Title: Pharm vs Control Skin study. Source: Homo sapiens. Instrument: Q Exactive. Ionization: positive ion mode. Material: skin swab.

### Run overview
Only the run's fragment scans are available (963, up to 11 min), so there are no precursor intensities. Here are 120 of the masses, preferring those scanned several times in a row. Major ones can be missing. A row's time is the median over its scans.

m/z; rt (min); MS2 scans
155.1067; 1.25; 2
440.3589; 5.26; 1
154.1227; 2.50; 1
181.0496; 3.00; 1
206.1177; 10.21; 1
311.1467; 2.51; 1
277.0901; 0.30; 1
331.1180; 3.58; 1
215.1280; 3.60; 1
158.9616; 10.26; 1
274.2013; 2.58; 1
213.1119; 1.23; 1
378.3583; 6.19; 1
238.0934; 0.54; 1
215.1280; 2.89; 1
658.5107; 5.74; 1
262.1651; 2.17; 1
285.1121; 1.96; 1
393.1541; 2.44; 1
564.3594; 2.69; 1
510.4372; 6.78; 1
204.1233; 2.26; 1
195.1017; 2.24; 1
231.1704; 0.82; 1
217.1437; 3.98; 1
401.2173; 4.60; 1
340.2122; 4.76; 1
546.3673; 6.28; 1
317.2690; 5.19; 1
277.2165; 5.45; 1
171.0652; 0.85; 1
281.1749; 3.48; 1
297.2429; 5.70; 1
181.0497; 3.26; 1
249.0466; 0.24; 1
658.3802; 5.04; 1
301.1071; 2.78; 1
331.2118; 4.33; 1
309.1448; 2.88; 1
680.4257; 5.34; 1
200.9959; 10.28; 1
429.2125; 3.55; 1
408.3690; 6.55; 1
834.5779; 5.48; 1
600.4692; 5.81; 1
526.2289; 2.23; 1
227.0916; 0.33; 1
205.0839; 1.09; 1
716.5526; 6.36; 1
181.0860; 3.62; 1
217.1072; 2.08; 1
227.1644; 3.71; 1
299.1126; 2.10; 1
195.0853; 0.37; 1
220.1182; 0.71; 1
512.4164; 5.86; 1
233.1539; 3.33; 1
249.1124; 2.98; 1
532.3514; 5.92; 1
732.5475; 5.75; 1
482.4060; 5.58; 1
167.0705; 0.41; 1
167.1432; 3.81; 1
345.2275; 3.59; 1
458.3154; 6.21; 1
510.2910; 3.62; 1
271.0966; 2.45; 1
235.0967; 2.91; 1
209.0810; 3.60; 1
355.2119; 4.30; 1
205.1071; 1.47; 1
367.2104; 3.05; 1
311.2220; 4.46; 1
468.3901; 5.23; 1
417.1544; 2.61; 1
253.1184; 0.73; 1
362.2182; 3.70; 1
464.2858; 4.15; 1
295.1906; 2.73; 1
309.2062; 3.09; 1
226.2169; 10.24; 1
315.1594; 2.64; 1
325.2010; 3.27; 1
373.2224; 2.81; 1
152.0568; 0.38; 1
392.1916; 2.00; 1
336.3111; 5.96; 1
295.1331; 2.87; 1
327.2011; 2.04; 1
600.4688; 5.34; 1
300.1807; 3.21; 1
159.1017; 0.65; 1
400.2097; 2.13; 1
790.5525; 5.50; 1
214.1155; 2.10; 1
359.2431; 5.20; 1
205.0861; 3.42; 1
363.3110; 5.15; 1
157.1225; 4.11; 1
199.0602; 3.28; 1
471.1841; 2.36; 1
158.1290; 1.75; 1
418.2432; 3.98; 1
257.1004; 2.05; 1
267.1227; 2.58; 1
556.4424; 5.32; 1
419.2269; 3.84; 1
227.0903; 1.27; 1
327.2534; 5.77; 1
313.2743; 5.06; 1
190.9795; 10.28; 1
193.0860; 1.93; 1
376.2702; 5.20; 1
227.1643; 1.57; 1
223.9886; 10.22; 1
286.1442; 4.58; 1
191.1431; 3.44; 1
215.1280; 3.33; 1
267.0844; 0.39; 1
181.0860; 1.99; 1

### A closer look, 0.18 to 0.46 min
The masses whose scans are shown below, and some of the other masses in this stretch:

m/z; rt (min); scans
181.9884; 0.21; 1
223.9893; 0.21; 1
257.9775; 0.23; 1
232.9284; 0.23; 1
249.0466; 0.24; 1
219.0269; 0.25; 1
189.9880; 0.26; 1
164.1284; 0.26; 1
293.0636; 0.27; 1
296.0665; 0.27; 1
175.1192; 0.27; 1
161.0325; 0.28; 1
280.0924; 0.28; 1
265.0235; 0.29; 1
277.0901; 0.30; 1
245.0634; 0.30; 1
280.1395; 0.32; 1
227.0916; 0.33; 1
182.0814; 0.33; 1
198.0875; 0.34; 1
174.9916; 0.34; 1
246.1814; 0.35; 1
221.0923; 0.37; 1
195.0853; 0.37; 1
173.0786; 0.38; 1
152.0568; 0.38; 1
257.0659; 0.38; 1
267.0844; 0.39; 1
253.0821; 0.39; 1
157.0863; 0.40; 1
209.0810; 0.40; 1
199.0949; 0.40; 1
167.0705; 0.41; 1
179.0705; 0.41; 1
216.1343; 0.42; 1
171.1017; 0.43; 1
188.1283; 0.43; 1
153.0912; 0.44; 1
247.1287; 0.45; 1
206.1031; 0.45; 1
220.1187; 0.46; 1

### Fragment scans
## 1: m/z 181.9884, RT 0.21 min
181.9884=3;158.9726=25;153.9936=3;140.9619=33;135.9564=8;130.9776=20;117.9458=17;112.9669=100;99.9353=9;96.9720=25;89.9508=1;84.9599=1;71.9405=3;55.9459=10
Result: Reads as inorganic or metal-containing ion.

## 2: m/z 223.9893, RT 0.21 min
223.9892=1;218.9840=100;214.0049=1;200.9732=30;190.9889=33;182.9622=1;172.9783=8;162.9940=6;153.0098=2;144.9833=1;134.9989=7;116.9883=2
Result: Reads as metal adduct ion.

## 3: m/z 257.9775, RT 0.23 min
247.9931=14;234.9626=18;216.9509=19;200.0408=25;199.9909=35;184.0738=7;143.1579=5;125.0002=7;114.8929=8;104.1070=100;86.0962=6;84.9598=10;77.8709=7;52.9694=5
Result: Reads as inorganic or metal-containing ion.

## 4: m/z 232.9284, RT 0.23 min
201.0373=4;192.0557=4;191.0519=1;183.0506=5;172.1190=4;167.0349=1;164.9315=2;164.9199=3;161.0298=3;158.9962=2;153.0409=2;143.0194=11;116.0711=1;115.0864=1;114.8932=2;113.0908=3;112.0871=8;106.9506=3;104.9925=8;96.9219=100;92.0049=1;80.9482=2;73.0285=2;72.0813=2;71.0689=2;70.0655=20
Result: Reads as inorganic or metal-containing ion. This scan alone may not settle the call.

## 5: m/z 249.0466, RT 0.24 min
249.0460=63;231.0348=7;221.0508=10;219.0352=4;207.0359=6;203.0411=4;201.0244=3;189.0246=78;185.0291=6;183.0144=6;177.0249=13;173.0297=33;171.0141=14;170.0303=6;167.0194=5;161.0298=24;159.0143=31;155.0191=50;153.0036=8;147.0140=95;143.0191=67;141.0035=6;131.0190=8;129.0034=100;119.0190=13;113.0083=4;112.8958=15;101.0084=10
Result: Neutral losses: CO to 221.0508, C2H4O2 to 189.0246. No confident formula. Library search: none.

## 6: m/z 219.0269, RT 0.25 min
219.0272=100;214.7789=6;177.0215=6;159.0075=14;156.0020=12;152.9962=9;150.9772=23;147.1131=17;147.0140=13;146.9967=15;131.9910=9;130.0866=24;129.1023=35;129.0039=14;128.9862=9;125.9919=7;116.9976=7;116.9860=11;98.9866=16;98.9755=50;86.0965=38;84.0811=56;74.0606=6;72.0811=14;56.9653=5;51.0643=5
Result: Small ions: 74.0606 C3H8NO+. No confident formula. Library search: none.

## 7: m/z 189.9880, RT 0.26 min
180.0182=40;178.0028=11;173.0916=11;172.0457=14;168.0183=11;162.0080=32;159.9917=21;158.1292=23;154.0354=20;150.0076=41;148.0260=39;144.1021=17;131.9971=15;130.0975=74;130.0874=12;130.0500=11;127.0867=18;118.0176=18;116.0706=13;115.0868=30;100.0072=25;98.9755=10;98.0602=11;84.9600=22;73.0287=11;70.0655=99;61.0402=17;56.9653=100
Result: No confident formula. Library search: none.

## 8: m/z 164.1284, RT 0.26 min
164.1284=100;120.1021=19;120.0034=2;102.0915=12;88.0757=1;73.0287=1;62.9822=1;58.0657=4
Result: Ion formula C7H18NO3+; adduct and structure open. Class: Organonitrogen compounds.
Peaks:
- 164.1284 precursor
- 120.1021 C5H14NO2+ (C2H4O lost)
- 102.0915 C5H12NO+ (C2H6O2 lost)
- 88.0757 C4H10NO+ (C3H8O2 lost)
- 58.0657 C3H8N+

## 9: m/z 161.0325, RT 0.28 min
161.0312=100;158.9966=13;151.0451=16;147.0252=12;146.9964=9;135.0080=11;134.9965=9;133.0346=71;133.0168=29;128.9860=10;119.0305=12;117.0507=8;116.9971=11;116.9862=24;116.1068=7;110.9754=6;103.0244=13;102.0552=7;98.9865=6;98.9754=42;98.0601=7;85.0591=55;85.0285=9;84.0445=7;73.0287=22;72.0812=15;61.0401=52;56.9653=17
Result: Ion formula probably C6H6N2NaO2+. This ion alone may not settle the call. Some main peaks are unassigned, so the spectrum may be mixed.

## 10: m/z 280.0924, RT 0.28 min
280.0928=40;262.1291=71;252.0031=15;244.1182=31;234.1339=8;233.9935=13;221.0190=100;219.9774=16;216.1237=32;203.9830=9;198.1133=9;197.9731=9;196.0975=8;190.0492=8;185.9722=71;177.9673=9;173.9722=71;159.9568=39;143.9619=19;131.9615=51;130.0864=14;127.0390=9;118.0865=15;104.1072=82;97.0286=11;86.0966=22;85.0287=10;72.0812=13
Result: Tentatively Glycero-3-phosphocholine, C[N+](C)(C)CCOP(=O)([O-])OCC(O)CO (C8H20NO6P, [M+Na]+).

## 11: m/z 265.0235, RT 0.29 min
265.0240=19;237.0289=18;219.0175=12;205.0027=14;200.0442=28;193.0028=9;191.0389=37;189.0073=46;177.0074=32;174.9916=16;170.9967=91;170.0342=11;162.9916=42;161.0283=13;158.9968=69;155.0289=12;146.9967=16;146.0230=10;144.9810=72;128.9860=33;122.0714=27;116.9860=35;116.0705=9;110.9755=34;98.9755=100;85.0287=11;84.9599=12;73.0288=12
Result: Probably not a sample metabolite as such: calcium adduct ion, CaC7H13O8+.

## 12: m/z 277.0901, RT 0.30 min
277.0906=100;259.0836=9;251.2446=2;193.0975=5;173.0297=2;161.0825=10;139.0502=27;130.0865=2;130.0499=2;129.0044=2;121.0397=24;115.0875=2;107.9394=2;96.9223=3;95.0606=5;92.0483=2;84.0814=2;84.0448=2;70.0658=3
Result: Possibly a dimer of the ion at 139.0502. Small ions: 161.0825 C8H9N4+, 139.0502 C6H7N2O2+, 130.0865 C6H12NO2+, 130.0499 C5H8NO3+, 95.0606 C5H7N2+, 84.0814 C5H10N+, 84.0448 C4H6NO+. No confident formula. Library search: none.

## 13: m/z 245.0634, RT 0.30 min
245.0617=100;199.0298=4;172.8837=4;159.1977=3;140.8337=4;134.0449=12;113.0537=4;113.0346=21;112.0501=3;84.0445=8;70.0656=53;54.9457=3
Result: Small ions: 113.0346 C4H5N2O2+, 84.0445 C4H6NO+, 70.0656 C4H8N+. Often a marker: 84.0445 (glutamate or glutamine fragment), 70.0656 (proline immonium); isomers are possible. No confident formula. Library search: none.

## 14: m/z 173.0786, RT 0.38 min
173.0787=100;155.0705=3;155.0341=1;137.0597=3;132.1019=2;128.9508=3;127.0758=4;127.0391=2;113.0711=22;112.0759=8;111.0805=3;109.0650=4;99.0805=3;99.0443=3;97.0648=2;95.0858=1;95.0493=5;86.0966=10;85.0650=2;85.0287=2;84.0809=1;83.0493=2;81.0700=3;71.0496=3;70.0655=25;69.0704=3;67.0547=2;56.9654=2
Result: Small ions: 127.0391 C6H7O3+, 113.0711 C5H9N2O+, 99.0443 C5H7O2+, 70.0655 C4H8N+. Often a marker: 70.0655 (proline immonium); isomers are possible. No confident formula. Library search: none.

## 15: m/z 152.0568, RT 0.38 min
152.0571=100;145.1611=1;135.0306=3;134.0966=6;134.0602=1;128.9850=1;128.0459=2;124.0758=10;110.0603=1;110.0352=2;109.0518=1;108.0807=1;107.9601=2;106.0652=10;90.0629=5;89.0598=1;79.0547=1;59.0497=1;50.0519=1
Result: Ion formula C5H6N5O+; adduct and structure open.

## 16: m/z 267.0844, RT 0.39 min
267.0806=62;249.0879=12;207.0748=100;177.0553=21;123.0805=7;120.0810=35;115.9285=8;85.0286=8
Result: Small ions: 120.0810 C8H10N+, 85.0286 C4H5O2+. Often a marker: 120.0810 (phenylalanine immonium); isomers are possible. No confident formula. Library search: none.

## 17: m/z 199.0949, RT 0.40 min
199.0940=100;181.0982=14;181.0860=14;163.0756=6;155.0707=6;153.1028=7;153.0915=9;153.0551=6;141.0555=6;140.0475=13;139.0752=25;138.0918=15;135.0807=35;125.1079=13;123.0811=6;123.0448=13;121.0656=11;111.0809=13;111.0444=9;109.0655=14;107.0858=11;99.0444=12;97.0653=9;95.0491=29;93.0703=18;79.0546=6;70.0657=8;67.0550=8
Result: Small ions: 155.0707 C8H11O3+, 153.1028 C8H13N2O+, 153.0551 C8H9O3+, 135.0807 C9H11O+, 125.1079 C7H13N2+, 111.0809 C7H11O+, 111.0444 C6H7O2+, 107.0858 C8H11+, 99.0444 C5H7O2+, 95.0491 C6H7O+, 93.0703 C7H9+, 79.0546 C6H7+, 70.0657 C4H8N+. Often a marker: 70.0657 (proline immonium); isomers are possible. No confident formula. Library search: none.

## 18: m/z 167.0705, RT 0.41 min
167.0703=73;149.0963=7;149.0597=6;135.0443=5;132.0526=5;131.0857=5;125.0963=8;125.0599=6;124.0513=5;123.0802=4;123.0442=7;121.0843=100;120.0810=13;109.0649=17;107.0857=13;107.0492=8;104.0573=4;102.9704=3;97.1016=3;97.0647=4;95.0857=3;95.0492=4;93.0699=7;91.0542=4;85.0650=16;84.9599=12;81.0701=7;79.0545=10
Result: Small ions: 125.0599 C7H9O2+, 123.0442 C7H7O2+, 109.0649 C7H9O+, 107.0857 C8H11+, 107.0492 C7H7O+, 93.0699 C7H9+, 85.0650 C5H9O+, 81.0701 C6H9+, 79.0545 C6H7+. No confident formula. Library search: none.

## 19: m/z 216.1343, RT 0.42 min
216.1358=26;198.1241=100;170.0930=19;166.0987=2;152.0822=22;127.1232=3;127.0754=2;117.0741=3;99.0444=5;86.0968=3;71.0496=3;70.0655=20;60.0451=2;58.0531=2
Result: Ion formula probably C9H18N3O3+. This ion alone may not settle the call.
Peaks:
- 216.1358 precursor
- 198.1241 C9H16N3O2+ (H2O lost)
- 170.0930 C7H12N3O2+ (C2H6O lost)
- 152.0822 C7H10N3O+
- 99.0444 C5H7O2+
- 70.0655 C4H8N+

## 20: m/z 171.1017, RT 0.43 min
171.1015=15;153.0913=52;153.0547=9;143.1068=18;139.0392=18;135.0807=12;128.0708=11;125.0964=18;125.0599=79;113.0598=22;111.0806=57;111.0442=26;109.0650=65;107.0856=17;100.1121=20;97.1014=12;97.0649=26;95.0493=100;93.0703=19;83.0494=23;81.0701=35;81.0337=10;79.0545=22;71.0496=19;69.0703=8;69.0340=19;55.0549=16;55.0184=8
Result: Likely formula C9H14O3 ([M+H]+, ion C9H15O3+).
Peaks:
- 171.1015 precursor
- 153.0913 C9H13O2+ (H2O lost)
- 143.1068 C8H15O2+ (CO lost)
- 135.0807 C9H11O+ (2 H2O lost)
- 125.0964 C8H13O+ (CH2O2 lost)
- 125.0599 C7H9O2+ (C2H6O lost)
- 113.0598 C6H9O2+ (C3H6O lost)
- 111.0806 C7H11O+ (C2H4O2 lost)
- 111.0442 C6H7O2+ (C3H8O lost)
- 109.0650 C7H9O+ (C2H6O2 lost)
- 107.0856 C8H11+ (CH2O2 + H2O lost)
- 97.1014 C7H13+ (C2H2O3 lost)
- 97.0649 C6H9O+ (C3H6O2 lost)
- 95.0493 C6H7O+ (C3H8O2 lost)
- 93.0703 C7H9+ (C2H6O3 lost)
- 83.0494 C5H7O+ (C4H8O2 lost)
- 81.0701 C6H9+ (C3H6O3 lost)
- 81.0337 C5H5O+ (C4H10O2 lost)
- 79.0545 C6H7+ (C3H8O3 lost)
- 71.0496 C4H7O+
- 69.0703 C5H9+
- 69.0340 C4H5O+
- 55.0549 C4H7+
- 55.0184 C3H3O+

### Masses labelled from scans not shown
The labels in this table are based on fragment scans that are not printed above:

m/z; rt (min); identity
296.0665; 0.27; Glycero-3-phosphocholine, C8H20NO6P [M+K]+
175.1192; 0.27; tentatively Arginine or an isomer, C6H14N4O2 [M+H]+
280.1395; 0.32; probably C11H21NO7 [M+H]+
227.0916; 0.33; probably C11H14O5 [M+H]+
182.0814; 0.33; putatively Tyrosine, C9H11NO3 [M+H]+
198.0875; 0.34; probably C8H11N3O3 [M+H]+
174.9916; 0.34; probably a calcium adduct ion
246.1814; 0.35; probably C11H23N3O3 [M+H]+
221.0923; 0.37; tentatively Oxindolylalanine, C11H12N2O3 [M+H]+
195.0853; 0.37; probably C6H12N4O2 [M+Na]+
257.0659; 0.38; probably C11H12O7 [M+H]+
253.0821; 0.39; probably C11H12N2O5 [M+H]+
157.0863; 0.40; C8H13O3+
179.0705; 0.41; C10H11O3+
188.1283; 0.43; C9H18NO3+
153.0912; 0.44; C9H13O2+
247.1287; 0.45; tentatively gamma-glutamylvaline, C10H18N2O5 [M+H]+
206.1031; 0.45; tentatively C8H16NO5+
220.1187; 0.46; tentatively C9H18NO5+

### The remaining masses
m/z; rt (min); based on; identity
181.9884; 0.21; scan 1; probably an inorganic or metal-containing ion
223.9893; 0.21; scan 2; probably a metal adduct ion
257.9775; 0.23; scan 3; probably an inorganic or metal-containing ion
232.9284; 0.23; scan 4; probably an inorganic or metal-containing ion
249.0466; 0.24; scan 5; unknown
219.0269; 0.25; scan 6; unknown
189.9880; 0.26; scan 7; unknown
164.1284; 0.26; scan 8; C7H18NO3+
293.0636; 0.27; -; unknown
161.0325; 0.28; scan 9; tentatively C6H6N2NaO2+ (the spectrum may be mixed)
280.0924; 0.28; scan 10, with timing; probably [M+Na]+ of the molecule that gives 296.0665 (Glycero-3-phosphocholine)
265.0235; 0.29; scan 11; probably a calcium adduct ion
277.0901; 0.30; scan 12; unknown
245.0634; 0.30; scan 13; unknown
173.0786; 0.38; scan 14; unknown
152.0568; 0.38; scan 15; probably C5H6N5O+
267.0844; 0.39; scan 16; unknown
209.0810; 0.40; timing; probably [M+H-H2O]+ of the molecule that gives 227.0916 (C11H14O5)
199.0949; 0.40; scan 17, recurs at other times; unknown (perhaps background, or a peak's tail)
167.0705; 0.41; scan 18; unknown
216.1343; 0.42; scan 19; tentatively C9H18N3O3+
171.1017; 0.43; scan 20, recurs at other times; probably C9H14O3 [M+H]+ (perhaps background, or a peak's tail)

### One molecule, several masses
- At 0.27 min, 2 masses probably come from one molecule, Glycero-3-phosphocholine (C8H20NO6P): 296.0665 [M+K]+ and 280.0924 [M+Na]+.
- At 0.33 min, 2 masses probably come from one molecule, C11H14O5: 227.0916 [M+H]+ and 209.0810 [M+H-H2O]+.